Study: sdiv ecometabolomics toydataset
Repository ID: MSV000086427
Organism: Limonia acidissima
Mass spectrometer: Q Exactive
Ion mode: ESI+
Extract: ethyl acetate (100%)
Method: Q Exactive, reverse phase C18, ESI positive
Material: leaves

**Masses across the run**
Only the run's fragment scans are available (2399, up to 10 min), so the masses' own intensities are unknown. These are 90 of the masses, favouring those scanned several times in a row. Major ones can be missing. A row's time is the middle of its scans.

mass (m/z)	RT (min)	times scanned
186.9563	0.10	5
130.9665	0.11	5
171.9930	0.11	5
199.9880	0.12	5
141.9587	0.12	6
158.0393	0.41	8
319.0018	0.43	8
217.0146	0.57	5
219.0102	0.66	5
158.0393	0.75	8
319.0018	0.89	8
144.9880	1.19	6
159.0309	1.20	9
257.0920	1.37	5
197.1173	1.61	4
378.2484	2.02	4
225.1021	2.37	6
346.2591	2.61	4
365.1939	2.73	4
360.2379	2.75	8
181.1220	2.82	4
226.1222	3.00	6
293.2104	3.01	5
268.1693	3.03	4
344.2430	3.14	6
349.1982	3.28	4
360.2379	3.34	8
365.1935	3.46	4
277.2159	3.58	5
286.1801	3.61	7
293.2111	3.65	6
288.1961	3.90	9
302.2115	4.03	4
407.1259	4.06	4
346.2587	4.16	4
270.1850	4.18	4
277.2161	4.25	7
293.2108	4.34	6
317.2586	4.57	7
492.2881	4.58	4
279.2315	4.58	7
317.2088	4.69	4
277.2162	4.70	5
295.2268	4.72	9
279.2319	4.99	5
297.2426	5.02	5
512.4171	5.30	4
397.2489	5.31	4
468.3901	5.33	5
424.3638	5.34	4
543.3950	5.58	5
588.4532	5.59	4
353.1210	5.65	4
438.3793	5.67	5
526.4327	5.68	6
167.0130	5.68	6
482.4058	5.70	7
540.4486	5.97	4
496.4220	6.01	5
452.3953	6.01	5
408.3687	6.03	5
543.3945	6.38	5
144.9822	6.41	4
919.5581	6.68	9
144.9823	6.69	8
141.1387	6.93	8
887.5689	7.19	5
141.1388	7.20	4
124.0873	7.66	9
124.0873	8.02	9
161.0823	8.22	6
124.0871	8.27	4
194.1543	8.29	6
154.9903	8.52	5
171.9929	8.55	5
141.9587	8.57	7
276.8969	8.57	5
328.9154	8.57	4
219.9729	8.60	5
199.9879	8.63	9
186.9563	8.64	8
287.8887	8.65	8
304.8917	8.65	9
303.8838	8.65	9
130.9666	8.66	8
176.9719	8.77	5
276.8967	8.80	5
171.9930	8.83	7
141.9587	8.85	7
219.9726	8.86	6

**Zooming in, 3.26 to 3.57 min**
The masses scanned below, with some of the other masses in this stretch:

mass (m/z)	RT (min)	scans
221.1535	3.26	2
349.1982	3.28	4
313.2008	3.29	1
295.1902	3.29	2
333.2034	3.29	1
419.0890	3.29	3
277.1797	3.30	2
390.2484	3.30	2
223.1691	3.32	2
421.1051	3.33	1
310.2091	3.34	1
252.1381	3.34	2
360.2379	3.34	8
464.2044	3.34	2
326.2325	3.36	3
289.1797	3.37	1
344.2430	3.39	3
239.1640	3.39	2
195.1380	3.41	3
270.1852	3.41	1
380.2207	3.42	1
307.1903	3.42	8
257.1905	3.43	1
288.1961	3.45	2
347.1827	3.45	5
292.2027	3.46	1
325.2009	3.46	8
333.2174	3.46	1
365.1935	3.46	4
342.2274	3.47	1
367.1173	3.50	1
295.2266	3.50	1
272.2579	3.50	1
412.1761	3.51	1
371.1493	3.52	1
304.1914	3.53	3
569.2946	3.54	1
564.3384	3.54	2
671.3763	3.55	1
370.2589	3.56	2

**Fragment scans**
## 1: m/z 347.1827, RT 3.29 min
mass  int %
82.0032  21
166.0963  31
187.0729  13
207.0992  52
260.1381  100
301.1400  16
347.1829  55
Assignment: Ion formula probably C18H28NaO5+. Another ion of the same compound would help confirm this.
Peaks:
- m/z 187.0729 C10H12NaO2+ loss of C8H16O3
- m/z 207.0992 C10H16NaO3+ loss of C8H12O2
- m/z 260.1381 C14H21NaO3+•
- m/z 301.1400 C16H22NaO4+ loss of C2H6O
- m/z 347.1829 precursor

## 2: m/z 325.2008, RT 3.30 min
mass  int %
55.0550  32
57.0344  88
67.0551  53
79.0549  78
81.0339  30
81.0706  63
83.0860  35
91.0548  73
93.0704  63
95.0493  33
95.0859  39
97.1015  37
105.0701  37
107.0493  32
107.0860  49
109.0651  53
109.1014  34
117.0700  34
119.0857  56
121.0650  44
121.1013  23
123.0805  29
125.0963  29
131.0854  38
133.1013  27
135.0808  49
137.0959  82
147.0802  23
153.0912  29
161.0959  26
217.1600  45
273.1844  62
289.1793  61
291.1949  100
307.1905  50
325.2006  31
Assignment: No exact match. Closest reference: FA 18:3;O2 ([M+H-H2O]+ 293.2111), shifted by +31.9898 (+O2). Ion formula C18H29O5+. The link is tentative.
Peaks:
- m/z 55.0550 C4H7+
- m/z 57.0344 C3H5O+
- m/z 67.0551 C5H7+
- m/z 79.0549 C6H7+
- m/z 81.0339 C5H5O+
- m/z 81.0706 C6H9+
- m/z 83.0860 C6H11+
- m/z 91.0548 C7H7+
- m/z 93.0704 C7H9+
- m/z 95.0493 C6H7O+
- m/z 95.0859 C7H11+
- m/z 97.1015 C7H13+
- m/z 105.0701 C8H9+
- m/z 107.0493 C7H7O+
- m/z 107.0860 C8H11+
- m/z 109.0651 C7H9O+
- m/z 109.1014 C8H13+
- m/z 117.0700 C9H9+
- m/z 119.0857 C9H11+
- m/z 121.0650 C8H9O+
- m/z 121.1013 C9H13+
- m/z 123.0805 C8H11O+
- m/z 125.0963 C8H13O+
- m/z 131.0854 C10H11+ loss of C8H18O5
- m/z 133.1013 C10H13+ loss of C8H16O5
- m/z 135.0808 C9H11O+ loss of C9H18O4
- m/z 137.0959 C9H13O+ loss of C9H16O4
- m/z 153.0912 C9H13O2+ loss of C9H16O3
- m/z 307.1905 C18H27O4+ loss of H2O
- m/z 325.2006 precursor

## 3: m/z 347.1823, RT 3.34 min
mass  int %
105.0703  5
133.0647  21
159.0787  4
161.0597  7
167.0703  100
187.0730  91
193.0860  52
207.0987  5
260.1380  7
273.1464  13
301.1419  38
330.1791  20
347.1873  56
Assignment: Neutral losses: C2H6O to 301.1419. Fragments with one fitting formula: 105.0703 C8H9+. Tentative formulas, best first: C18H28NaO5+ 0.18.

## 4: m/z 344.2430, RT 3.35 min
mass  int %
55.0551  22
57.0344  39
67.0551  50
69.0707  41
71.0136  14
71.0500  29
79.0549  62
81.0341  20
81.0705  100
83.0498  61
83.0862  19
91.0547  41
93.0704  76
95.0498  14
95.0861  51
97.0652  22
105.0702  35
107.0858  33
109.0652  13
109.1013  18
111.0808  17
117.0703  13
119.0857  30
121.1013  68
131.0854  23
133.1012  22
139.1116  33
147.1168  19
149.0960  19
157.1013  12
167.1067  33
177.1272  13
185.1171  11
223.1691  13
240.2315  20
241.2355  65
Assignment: Composition C18H34NO5+; not identified further.
Peaks:
- m/z 55.0551 C4H7+
- m/z 57.0344 C3H5O+
- m/z 67.0551 C5H7+
- m/z 69.0707 C5H9+
- m/z 71.0136 C3H3O2+
- m/z 71.0500 C4H7O+
- m/z 79.0549 C6H7+
- m/z 81.0341 C5H5O+
- m/z 81.0705 C6H9+
- m/z 83.0498 C5H7O+
- m/z 83.0862 C6H11+
- m/z 91.0547 C7H7+
- m/z 93.0704 C7H9+
- m/z 95.0498 C6H7O+
- m/z 95.0861 C7H11+
- m/z 97.0652 C6H9O+
- m/z 105.0702 C8H9+
- m/z 107.0858 C8H11+
- m/z 109.0652 C7H9O+
- m/z 109.1013 C8H13+
- m/z 111.0808 C7H11O+
- m/z 117.0703 C9H9+
- m/z 119.0857 C9H11+
- m/z 121.1013 C9H13+
- m/z 131.0854 C10H11+
- m/z 133.1012 C10H13+
- m/z 139.1116 C9H15O+
- m/z 147.1168 C11H15+
- m/z 149.0960 C10H13O+
- m/z 157.1013 C12H13+
- m/z 167.1067 C10H15O2+ loss of C8H19NO3
- m/z 177.1272 C12H17O+
- m/z 185.1171 C10H17O3+ loss of C8H17NO2
- m/z 223.1691 C14H23O2+ loss of C4H11NO3
- m/z 240.2315 C15H30NO+ loss of C3H4O4

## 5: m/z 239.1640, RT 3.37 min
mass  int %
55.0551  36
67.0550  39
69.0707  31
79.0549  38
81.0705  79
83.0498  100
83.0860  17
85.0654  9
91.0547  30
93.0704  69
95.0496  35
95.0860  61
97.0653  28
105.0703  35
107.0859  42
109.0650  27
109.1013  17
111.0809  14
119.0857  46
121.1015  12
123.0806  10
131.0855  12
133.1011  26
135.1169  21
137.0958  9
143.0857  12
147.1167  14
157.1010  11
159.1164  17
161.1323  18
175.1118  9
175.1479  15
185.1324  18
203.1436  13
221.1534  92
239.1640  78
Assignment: Composition C14H23O3+; not identified further.
Peaks:
- m/z 55.0551 C4H7+ loss of C10H16O3
- m/z 67.0550 C5H7+ loss of C9H16O3
- m/z 69.0707 C5H9+ loss of C9H14O3
- m/z 79.0549 C6H7+ loss of C8H16O3
- m/z 81.0705 C6H9+ loss of C8H14O3
- m/z 83.0498 C5H7O+ loss of C9H16O2
- m/z 83.0860 C6H11+ loss of C8H12O3
- m/z 85.0654 C5H9O+ loss of C9H14O2
- m/z 91.0547 C7H7+ loss of C7H16O3
- m/z 93.0704 C7H9+ loss of C7H14O3
- m/z 95.0496 C6H7O+ loss of C8H16O2
- m/z 95.0860 C7H11+ loss of C7H12O3
- m/z 97.0653 C6H9O+ loss of C8H14O2
- m/z 105.0703 C8H9+ loss of C6H14O3
- m/z 107.0859 C8H11+ loss of C6H12O3
- m/z 109.0650 C7H9O+ loss of C7H14O2
- m/z 109.1013 C8H13+ loss of C6H10O3
- m/z 111.0809 C7H11O+ loss of C7H12O2
- m/z 119.0857 C9H11+ loss of C5H12O3
- m/z 121.1015 C9H13+ loss of C5H10O3
- m/z 123.0806 C8H11O+ loss of C6H12O2
- m/z 131.0855 C10H11+
- m/z 133.1011 C10H13+ loss of C4H10O3
- m/z 135.1169 C10H15+ loss of C4H8O3
- m/z 137.0958 C9H13O+ loss of C5H10O2
- m/z 143.0857 C11H11+
- m/z 147.1167 C11H15+ loss of C3H8O3
- m/z 157.1010 C12H13+
- m/z 159.1164 C12H15+
- m/z 161.1323 C12H17+ loss of C2H6O3
- m/z 175.1118 C12H15O+
- m/z 175.1479 C13H19+ loss of CH2O2 + H2O
- m/z 185.1324 C14H17+ loss of 3 H2O
- m/z 203.1436 C14H19O+ loss of 2 H2O
- m/z 221.1534 C14H21O2+ loss of H2O
- m/z 239.1640 precursor

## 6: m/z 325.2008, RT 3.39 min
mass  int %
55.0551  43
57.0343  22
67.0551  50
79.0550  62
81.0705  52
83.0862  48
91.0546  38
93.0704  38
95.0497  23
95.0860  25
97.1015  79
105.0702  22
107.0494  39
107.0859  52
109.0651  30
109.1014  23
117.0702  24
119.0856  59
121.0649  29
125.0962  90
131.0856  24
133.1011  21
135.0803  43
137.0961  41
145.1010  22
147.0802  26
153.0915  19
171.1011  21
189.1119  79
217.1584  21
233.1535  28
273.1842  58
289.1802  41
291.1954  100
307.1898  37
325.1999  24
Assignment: Composition C18H29O5+; not identified further.
Peaks:
- m/z 55.0551 C4H7+
- m/z 57.0343 C3H5O+
- m/z 67.0551 C5H7+
- m/z 79.0550 C6H7+
- m/z 81.0705 C6H9+
- m/z 83.0862 C6H11+
- m/z 91.0546 C7H7+
- m/z 93.0704 C7H9+
- m/z 95.0497 C6H7O+
- m/z 95.0860 C7H11+
- m/z 97.1015 C7H13+
- m/z 105.0702 C8H9+
- m/z 107.0494 C7H7O+
- m/z 107.0859 C8H11+
- m/z 109.0651 C7H9O+
- m/z 109.1014 C8H13+
- m/z 117.0702 C9H9+
- m/z 119.0856 C9H11+
- m/z 121.0649 C8H9O+
- m/z 125.0962 C8H13O+
- m/z 131.0856 C10H11+ loss of C8H18O5
- m/z 133.1011 C10H13+ loss of C8H16O5
- m/z 135.0803 C9H11O+ loss of C9H18O4
- m/z 137.0961 C9H13O+ loss of C9H16O4
- m/z 145.1010 C11H13+ loss of C7H16O5
- m/z 147.0802 C10H11O+ loss of C8H18O4
- m/z 153.0915 C9H13O2+ loss of C9H16O3
- m/z 171.1011 C9H15O3+ loss of C9H14O2
- m/z 189.1119 C9H17O4+ loss of C9H12O
- m/z 217.1584 C15H21O+ loss of C3H8O4
- m/z 233.1535 C15H21O2+ loss of C3H8O3
- m/z 289.1802 C18H25O3+ loss of 2 H2O
- m/z 307.1898 C18H27O4+ loss of H2O
- m/z 325.1999 precursor

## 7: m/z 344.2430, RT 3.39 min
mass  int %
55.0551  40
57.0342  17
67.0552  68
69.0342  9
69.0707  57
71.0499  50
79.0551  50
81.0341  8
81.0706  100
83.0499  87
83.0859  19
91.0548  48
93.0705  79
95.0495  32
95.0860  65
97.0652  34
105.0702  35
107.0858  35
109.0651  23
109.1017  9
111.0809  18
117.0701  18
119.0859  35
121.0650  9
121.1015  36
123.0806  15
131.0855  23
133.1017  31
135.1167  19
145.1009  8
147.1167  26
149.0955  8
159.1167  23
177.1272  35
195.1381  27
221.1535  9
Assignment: Ion C18H34NO5+, likely [M+NH4]+ of C18H30O5; structure open.
Peaks:
- m/z 55.0551 C4H7+
- m/z 57.0342 C3H5O+
- m/z 67.0552 C5H7+
- m/z 69.0342 C4H5O+
- m/z 69.0707 C5H9+
- m/z 71.0499 C4H7O+
- m/z 79.0551 C6H7+
- m/z 81.0341 C5H5O+
- m/z 81.0706 C6H9+
- m/z 83.0499 C5H7O+
- m/z 83.0859 C6H11+
- m/z 91.0548 C7H7+
- m/z 93.0705 C7H9+
- m/z 95.0495 C6H7O+
- m/z 95.0860 C7H11+
- m/z 97.0652 C6H9O+
- m/z 105.0702 C8H9+
- m/z 107.0858 C8H11+
- m/z 109.0651 C7H9O+
- m/z 109.1017 C8H13+
- m/z 111.0809 C7H11O+
- m/z 117.0701 C9H9+
- m/z 119.0859 C9H11+
- m/z 121.0650 C8H9O+
- m/z 121.1015 C9H13+
- m/z 123.0806 C8H11O+
- m/z 131.0855 C10H11+
- m/z 133.1017 C10H13+
- m/z 135.1167 C10H15+
- m/z 145.1009 C11H13+
- m/z 147.1167 C11H15+
- m/z 149.0955 C10H13O+
- m/z 159.1167 C12H15+
- m/z 177.1272 C12H17O+
- m/z 195.1381 C12H19O2+ loss of C6H15NO3

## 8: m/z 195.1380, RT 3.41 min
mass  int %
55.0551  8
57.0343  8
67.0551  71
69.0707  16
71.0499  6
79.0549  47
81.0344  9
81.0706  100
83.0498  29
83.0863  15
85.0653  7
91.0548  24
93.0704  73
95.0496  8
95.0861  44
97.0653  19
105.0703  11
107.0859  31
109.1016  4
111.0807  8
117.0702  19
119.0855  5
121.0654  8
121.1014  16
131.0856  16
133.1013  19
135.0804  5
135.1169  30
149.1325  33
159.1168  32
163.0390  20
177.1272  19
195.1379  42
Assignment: Composition C12H19O2+; not identified further.
Peaks:
- m/z 55.0551 C4H7+ loss of C8H12O2
- m/z 57.0343 C3H5O+ loss of C9H14O
- m/z 67.0551 C5H7+ loss of C7H12O2
- m/z 69.0707 C5H9+ loss of C7H10O2
- m/z 71.0499 C4H7O+ loss of C8H12O
- m/z 79.0549 C6H7+ loss of C6H12O2
- m/z 81.0344 C5H5O+ loss of C7H14O
- m/z 81.0706 C6H9+ loss of C6H10O2
- m/z 83.0498 C5H7O+ loss of C7H12O
- m/z 83.0863 C6H11+ loss of C6H8O2
- m/z 85.0653 C5H9O+ loss of C7H10O
- m/z 91.0548 C7H7+ loss of C5H12O2
- m/z 93.0704 C7H9+ loss of C5H10O2
- m/z 95.0496 C6H7O+ loss of C6H12O
- m/z 95.0861 C7H11+ loss of C5H8O2
- m/z 97.0653 C6H9O+ loss of C6H10O
- m/z 105.0703 C8H9+ loss of C4H10O2
- m/z 107.0859 C8H11+ loss of C4H8O2
- m/z 109.1016 C8H13+ loss of C4H6O2
- m/z 111.0807 C7H11O+ loss of C5H8O
- m/z 117.0702 C9H9+
- m/z 119.0855 C9H11+ loss of C3H8O2
- m/z 121.0654 C8H9O+ loss of C4H10O
- m/z 121.1014 C9H13+ loss of C3H6O2
- m/z 131.0856 C10H11+
- m/z 133.1013 C10H13+ loss of C2H6O2
- m/z 135.0804 C9H11O+ loss of C3H8O
- m/z 135.1169 C10H15+ loss of C2H4O2
- m/z 149.1325 C11H17+ loss of CH2O2
- m/z 159.1168 C12H15+ loss of 2 H2O
- m/z 177.1272 C12H17O+ loss of H2O
- m/z 195.1379 precursor

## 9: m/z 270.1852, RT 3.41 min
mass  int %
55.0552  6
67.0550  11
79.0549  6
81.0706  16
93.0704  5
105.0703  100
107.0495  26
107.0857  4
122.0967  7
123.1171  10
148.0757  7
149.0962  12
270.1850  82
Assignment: Composition C18H24NO+; not identified further. Likely class: Fatty Acyls.
Peaks:
- m/z 55.0552 C4H7+
- m/z 67.0550 C5H7+
- m/z 79.0549 C6H7+ loss of C12H17NO
- m/z 81.0706 C6H9+ loss of C12H15NO
- m/z 93.0704 C7H9+ loss of C11H15NO
- m/z 105.0703 C8H9+ loss of C10H15NO
- m/z 107.0495 C7H7O+ loss of C11H17N
- m/z 107.0857 C8H11+ loss of C10H13NO
- m/z 122.0967 C8H12N+ loss of C10H12O
- m/z 123.1171 C9H15+ loss of C9H9NO
- m/z 148.0757 C9H10NO+ loss of C9H14
- m/z 149.0962 C10H13O+ loss of C8H11N
- m/z 270.1850 precursor

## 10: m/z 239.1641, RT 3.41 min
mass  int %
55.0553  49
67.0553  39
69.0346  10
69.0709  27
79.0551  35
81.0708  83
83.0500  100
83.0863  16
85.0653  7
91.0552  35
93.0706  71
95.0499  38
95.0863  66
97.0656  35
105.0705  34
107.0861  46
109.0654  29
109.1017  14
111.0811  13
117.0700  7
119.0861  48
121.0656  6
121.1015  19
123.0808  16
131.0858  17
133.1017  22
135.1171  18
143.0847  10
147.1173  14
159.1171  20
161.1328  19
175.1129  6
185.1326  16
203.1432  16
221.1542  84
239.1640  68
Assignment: Composition C14H23O3+; not identified further.
Peaks:
- m/z 55.0553 C4H7+ loss of C10H16O3
- m/z 67.0553 C5H7+ loss of C9H16O3
- m/z 69.0346 C4H5O+ loss of C10H18O2
- m/z 69.0709 C5H9+ loss of C9H14O3
- m/z 79.0551 C6H7+ loss of C8H16O3
- m/z 81.0708 C6H9+ loss of C8H14O3
- m/z 83.0500 C5H7O+ loss of C9H16O2
- m/z 83.0863 C6H11+ loss of C8H12O3
- m/z 85.0653 C5H9O+ loss of C9H14O2
- m/z 91.0552 C7H7+ loss of C7H16O3
- m/z 93.0706 C7H9+ loss of C7H14O3
- m/z 95.0499 C6H7O+ loss of C8H16O2
- m/z 95.0863 C7H11+ loss of C7H12O3
- m/z 97.0656 C6H9O+ loss of C8H14O2
- m/z 105.0705 C8H9+ loss of C6H14O3
- m/z 107.0861 C8H11+ loss of C6H12O3
- m/z 109.0654 C7H9O+ loss of C7H14O2
- m/z 109.1017 C8H13+ loss of C6H10O3
- m/z 111.0811 C7H11O+ loss of C7H12O2
- m/z 117.0700 C9H9+
- m/z 119.0861 C9H11+ loss of C5H12O3
- m/z 121.0656 C8H9O+ loss of C6H14O2
- m/z 121.1015 C9H13+ loss of C5H10O3
- m/z 123.0808 C8H11O+ loss of C6H12O2
- m/z 131.0858 C10H11+
- m/z 133.1017 C10H13+ loss of C4H10O3
- m/z 135.1171 C10H15+ loss of C4H8O3
- m/z 147.1173 C11H15+ loss of C3H8O3
- m/z 159.1171 C12H15+
- m/z 161.1328 C12H17+ loss of C2H6O3
- m/z 175.1129 C12H15O+
- m/z 185.1326 C14H17+ loss of 3 H2O
- m/z 203.1432 C14H19O+ loss of 2 H2O
- m/z 221.1542 C14H21O2+ loss of H2O
- m/z 239.1640 precursor

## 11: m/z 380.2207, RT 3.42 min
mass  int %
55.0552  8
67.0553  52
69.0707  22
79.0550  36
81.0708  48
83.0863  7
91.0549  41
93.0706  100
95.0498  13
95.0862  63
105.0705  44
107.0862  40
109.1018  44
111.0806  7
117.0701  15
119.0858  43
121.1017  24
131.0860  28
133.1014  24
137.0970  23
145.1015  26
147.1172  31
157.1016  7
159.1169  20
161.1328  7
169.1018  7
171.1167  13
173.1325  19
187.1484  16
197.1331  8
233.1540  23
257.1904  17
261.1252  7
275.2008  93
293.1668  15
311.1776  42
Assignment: Fragments with one fitting formula: 173.1325 C13H17+, 171.1167 C13H15+, 169.1018 C13H13+, 161.1328 C12H17+, 159.1169 C12H15+, 157.1016 C12H13+, 147.1172 C11H15+, 145.1015 C11H13+, 137.0970 C9H13O+, 133.1014 C10H13+, 131.0860 C10H11+, 121.1017 C9H13+, 119.0858 C9H11+, 117.0701 C9H9+, 109.1018 C8H13+, 107.0862 C8H11+, 105.0705 C8H9+, 95.0862 C7H11+, 95.0498 C6H7O+, 93.0706 C7H9+, 91.0549 C7H7+, 83.0863 C6H11+, 81.0708 C6H9+, 79.0550 C6H7+, 69.0707 C5H9+, 67.0553 C5H7+, 55.0552 C4H7+. Commonly read as 91.0549 (benzyl or tropylium), though other structures fit. Tentative formulas, best first: C24H30NO3+ 0.36.

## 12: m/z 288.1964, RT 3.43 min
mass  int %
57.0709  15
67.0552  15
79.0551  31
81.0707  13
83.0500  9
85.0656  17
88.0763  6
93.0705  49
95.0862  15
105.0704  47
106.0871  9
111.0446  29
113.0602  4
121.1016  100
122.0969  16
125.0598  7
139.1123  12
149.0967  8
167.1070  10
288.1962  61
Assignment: Composition C18H26NO2+; not identified further.
Peaks:
- m/z 57.0709 C4H9+
- m/z 67.0552 C5H7+
- m/z 79.0551 C6H7+
- m/z 81.0707 C6H9+
- m/z 83.0500 C5H7O+
- m/z 85.0656 C5H9O+
- m/z 88.0763 C4H10NO+
- m/z 93.0705 C7H9+ loss of C11H17NO2
- m/z 95.0862 C7H11+ loss of C11H15NO2
- m/z 105.0704 C8H9+ loss of C10H17NO2
- m/z 106.0871 C4H12NO2+ loss of C14H14
- m/z 111.0446 C6H7O2+ loss of C12H19N
- m/z 113.0602 C6H9O2+ loss of C12H17N
- m/z 121.1016 C9H13+ loss of C9H13NO2
- m/z 122.0969 C8H12N+ loss of C10H14O2
- m/z 125.0598 C7H9O2+ loss of C11H17N
- m/z 139.1123 C9H15O+ loss of C9H11NO
- m/z 149.0967 C10H13O+ loss of C8H13NO
- m/z 167.1070 C10H15O2+ loss of C8H11N
- m/z 288.1962 precursor

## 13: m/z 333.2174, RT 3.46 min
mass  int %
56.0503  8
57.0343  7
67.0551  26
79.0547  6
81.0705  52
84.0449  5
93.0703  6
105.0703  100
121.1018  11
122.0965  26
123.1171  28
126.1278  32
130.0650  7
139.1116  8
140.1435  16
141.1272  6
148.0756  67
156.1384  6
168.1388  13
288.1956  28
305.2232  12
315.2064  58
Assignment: Ion C19H29N2O3+, likely [M+H]+ of C19H28N2O3; structure open.
Peaks:
- m/z 56.0503 C3H6N+
- m/z 57.0343 C3H5O+
- m/z 67.0551 C5H7+
- m/z 79.0547 C6H7+
- m/z 81.0705 C6H9+
- m/z 84.0449 C4H6NO+
- m/z 93.0703 C7H9+
- m/z 105.0703 C8H9+
- m/z 121.1018 C9H13+
- m/z 122.0965 C8H12N+
- m/z 123.1171 C9H15+
- m/z 126.1278 C8H16N+
- m/z 130.0650 C9H8N+
- m/z 139.1116 C9H15O+ loss of C10H14N2O2
- m/z 140.1435 C9H18N+ loss of C10H11NO3
- m/z 141.1272 C9H17O+ loss of C10H12N2O2
- m/z 148.0756 C9H10NO+ loss of C10H19NO2
- m/z 156.1384 C9H18NO+ loss of C10H11NO2
- m/z 168.1388 C10H18NO+ loss of C9H11NO2
- m/z 288.1956 C18H26NO2+ loss of CH3NO
- m/z 305.2232 C18H29N2O2+ loss of CO
- m/z 315.2064 C19H27N2O2+ loss of H2O

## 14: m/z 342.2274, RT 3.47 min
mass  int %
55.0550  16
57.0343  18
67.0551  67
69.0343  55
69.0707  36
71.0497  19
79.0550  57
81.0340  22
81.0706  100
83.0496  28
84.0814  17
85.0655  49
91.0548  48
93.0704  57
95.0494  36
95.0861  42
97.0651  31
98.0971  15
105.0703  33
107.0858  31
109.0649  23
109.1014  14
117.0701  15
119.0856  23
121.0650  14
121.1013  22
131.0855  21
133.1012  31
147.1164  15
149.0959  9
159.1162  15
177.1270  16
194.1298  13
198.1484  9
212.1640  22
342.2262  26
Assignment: Composition C18H32NO5+; not identified further.
Peaks:
- m/z 55.0550 C4H7+
- m/z 57.0343 C3H5O+
- m/z 67.0551 C5H7+
- m/z 69.0343 C4H5O+
- m/z 69.0707 C5H9+
- m/z 71.0497 C4H7O+
- m/z 79.0550 C6H7+
- m/z 81.0340 C5H5O+
- m/z 81.0706 C6H9+
- m/z 83.0496 C5H7O+
- m/z 85.0655 C5H9O+
- m/z 91.0548 C7H7+
- m/z 93.0704 C7H9+
- m/z 95.0494 C6H7O+
- m/z 95.0861 C7H11+
- m/z 97.0651 C6H9O+
- m/z 105.0703 C8H9+
- m/z 107.0858 C8H11+
- m/z 109.0649 C7H9O+
- m/z 109.1014 C8H13+
- m/z 117.0701 C9H9+
- m/z 119.0856 C9H11+
- m/z 121.0650 C8H9O+
- m/z 121.1013 C9H13+
- m/z 131.0855 C10H11+
- m/z 133.1012 C10H13+
- m/z 147.1164 C11H15+ loss of C7H17NO5
- m/z 149.0959 C10H13O+ loss of C8H19NO4
- m/z 159.1162 C12H15+
- m/z 177.1270 C12H17O+ loss of C6H15NO4
- m/z 194.1298 C12H18O2+•
- m/z 198.1484 C11H20NO2+ loss of C7H12O3
- m/z 212.1640 C12H22NO2+ loss of C6H10O3
- m/z 342.2262 precursor

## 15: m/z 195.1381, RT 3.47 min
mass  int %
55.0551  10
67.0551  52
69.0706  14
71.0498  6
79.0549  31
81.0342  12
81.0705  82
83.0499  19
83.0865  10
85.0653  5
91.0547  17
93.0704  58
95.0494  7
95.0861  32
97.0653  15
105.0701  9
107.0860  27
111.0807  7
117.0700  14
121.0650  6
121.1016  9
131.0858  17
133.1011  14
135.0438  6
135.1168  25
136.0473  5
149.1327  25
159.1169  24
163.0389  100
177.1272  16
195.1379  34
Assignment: Composition C12H19O2+; not identified further.
Peaks:
- m/z 55.0551 C4H7+ loss of C8H12O2
- m/z 67.0551 C5H7+ loss of C7H12O2
- m/z 69.0706 C5H9+ loss of C7H10O2
- m/z 71.0498 C4H7O+ loss of C8H12O
- m/z 79.0549 C6H7+ loss of C6H12O2
- m/z 81.0342 C5H5O+ loss of C7H14O
- m/z 81.0705 C6H9+ loss of C6H10O2
- m/z 83.0499 C5H7O+ loss of C7H12O
- m/z 83.0865 C6H11+ loss of C6H8O2
- m/z 85.0653 C5H9O+ loss of C7H10O
- m/z 91.0547 C7H7+ loss of C5H12O2
- m/z 93.0704 C7H9+ loss of C5H10O2
- m/z 95.0494 C6H7O+ loss of C6H12O
- m/z 95.0861 C7H11+ loss of C5H8O2
- m/z 97.0653 C6H9O+ loss of C6H10O
- m/z 105.0701 C8H9+ loss of C4H10O2
- m/z 107.0860 C8H11+ loss of C4H8O2
- m/z 111.0807 C7H11O+ loss of C5H8O
- m/z 117.0700 C9H9+
- m/z 121.0650 C8H9O+ loss of C4H10O
- m/z 121.1016 C9H13+ loss of C3H6O2
- m/z 131.0858 C10H11+
- m/z 133.1011 C10H13+ loss of C2H6O2
- m/z 135.1168 C10H15+ loss of C2H4O2
- m/z 149.1327 C11H17+ loss of CH2O2
- m/z 159.1169 C12H15+ loss of 2 H2O
- m/z 177.1272 C12H17O+ loss of H2O
- m/z 195.1379 precursor

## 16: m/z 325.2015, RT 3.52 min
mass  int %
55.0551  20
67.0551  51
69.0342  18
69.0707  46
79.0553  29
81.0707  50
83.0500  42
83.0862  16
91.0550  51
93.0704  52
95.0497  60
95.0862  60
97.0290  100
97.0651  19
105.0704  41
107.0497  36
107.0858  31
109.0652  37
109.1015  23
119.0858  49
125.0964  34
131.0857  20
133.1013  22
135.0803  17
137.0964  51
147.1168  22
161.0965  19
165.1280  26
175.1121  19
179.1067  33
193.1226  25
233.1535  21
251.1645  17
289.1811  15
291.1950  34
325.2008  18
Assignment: Ion formula probably C18H29O5+.
Peaks:
- m/z 55.0551 C4H7+
- m/z 67.0551 C5H7+
- m/z 69.0342 C4H5O+
- m/z 69.0707 C5H9+
- m/z 79.0553 C6H7+
- m/z 81.0707 C6H9+
- m/z 83.0500 C5H7O+
- m/z 83.0862 C6H11+
- m/z 91.0550 C7H7+
- m/z 93.0704 C7H9+
- m/z 95.0497 C6H7O+
- m/z 95.0862 C7H11+
- m/z 97.0290 C5H5O2+
- m/z 97.0651 C6H9O+
- m/z 105.0704 C8H9+
- m/z 107.0497 C7H7O+
- m/z 107.0858 C8H11+
- m/z 109.0652 C7H9O+
- m/z 109.1015 C8H13+
- m/z 119.0858 C9H11+
- m/z 125.0964 C8H13O+
- m/z 131.0857 C10H11+ loss of C8H18O5
- m/z 133.1013 C10H13+ loss of C8H16O5
- m/z 135.0803 C9H11O+ loss of C9H18O4
- m/z 137.0964 C9H13O+ loss of C9H16O4
- m/z 147.1168 C11H15+ loss of C7H14O5
- m/z 161.0965 C11H13O+ loss of C7H16O4
- m/z 165.1280 C11H17O+ loss of C7H12O4
- m/z 175.1121 C12H15O+ loss of C6H14O4
- m/z 179.1067 C11H15O2+ loss of C7H14O3
- m/z 193.1226 C12H17O2+ loss of C6H12O3
- m/z 233.1535 C15H21O2+ loss of C3H8O3
- m/z 251.1645 C15H23O3+ loss of C3H6O2
- m/z 289.1811 C18H25O3+ loss of 2 H2O
- m/z 325.2008 precursor

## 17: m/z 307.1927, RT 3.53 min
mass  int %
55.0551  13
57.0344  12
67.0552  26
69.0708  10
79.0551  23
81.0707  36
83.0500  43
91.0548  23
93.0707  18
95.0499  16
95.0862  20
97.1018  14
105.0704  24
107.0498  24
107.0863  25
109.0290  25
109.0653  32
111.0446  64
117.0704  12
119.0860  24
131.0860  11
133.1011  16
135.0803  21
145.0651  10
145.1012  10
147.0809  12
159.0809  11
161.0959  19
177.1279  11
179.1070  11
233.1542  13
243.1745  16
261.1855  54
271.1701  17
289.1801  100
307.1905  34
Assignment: Fragments with one fitting formula: 145.1012 C11H13+, 133.1011 C10H13+, 131.0860 C10H11+, 119.0860 C9H11+, 117.0704 C9H9+, 111.0446 C6H7O2+, 109.0653 C7H9O+, 109.0290 C6H5O2+, 107.0863 C8H11+, 107.0498 C7H7O+, 105.0704 C8H9+, 97.1018 C7H13+, 95.0862 C7H11+, 95.0499 C6H7O+, 93.0707 C7H9+, 91.0548 C7H7+, 83.0500 C5H7O+, 81.0707 C6H9+, 79.0551 C6H7+, 69.0708 C5H9+, 67.0552 C5H7+, 57.0344 C3H5O+, 55.0551 C4H7+. Commonly read as 91.0548 (benzyl or tropylium), though other structures fit.

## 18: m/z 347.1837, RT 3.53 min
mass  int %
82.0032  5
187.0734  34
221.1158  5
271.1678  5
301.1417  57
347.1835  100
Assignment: Ion formula probably C18H28NaO5+.
Peaks:
- m/z 187.0734 C10H12NaO2+ loss of C8H16O3
- m/z 221.1158 C11H18NaO3+ loss of C7H10O2
- m/z 271.1678 C16H24NaO2+ loss of C2H4O3
- m/z 301.1417 C16H22NaO4+ loss of C2H6O
- m/z 347.1835 precursor

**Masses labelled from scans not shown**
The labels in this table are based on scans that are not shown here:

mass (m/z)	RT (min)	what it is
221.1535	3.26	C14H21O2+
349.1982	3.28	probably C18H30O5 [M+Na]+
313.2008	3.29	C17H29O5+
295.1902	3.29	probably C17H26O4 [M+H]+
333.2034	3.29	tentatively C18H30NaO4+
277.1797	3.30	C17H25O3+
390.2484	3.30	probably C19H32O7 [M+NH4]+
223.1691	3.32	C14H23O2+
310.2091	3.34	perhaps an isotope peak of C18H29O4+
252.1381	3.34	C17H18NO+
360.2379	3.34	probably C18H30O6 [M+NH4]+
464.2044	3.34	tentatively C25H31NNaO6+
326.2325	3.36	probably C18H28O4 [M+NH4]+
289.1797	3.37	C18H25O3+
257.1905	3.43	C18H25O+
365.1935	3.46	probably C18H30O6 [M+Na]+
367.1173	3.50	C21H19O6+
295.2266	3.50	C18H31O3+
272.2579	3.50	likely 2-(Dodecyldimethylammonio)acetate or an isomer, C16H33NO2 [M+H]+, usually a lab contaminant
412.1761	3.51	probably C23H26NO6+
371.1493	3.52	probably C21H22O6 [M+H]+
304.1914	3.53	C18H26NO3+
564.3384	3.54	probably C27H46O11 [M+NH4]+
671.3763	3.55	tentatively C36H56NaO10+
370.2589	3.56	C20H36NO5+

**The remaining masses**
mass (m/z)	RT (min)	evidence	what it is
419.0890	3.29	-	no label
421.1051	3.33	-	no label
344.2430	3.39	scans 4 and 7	probably C18H30O5 [M+NH4]+
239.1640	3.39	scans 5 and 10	C14H23O3+
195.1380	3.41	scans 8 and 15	C12H19O2+
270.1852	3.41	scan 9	C18H24NO+
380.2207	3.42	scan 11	no label
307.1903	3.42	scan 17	no label
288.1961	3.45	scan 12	C18H26NO2+
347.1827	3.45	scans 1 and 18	tentatively C18H28NaO5+
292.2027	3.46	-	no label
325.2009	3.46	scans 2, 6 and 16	C18H29O5+
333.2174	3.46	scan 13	probably C19H28N2O3 [M+H]+
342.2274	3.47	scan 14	C18H32NO5+
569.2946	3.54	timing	probably [M+Na]+ of the molecule that gives 564.3384 (C27H46O11)

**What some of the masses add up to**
- At 3.54 min, 2 masses probably come from one molecule, C27H46O11: 564.3384 [M+NH4]+ and 569.2946 [M+Na]+.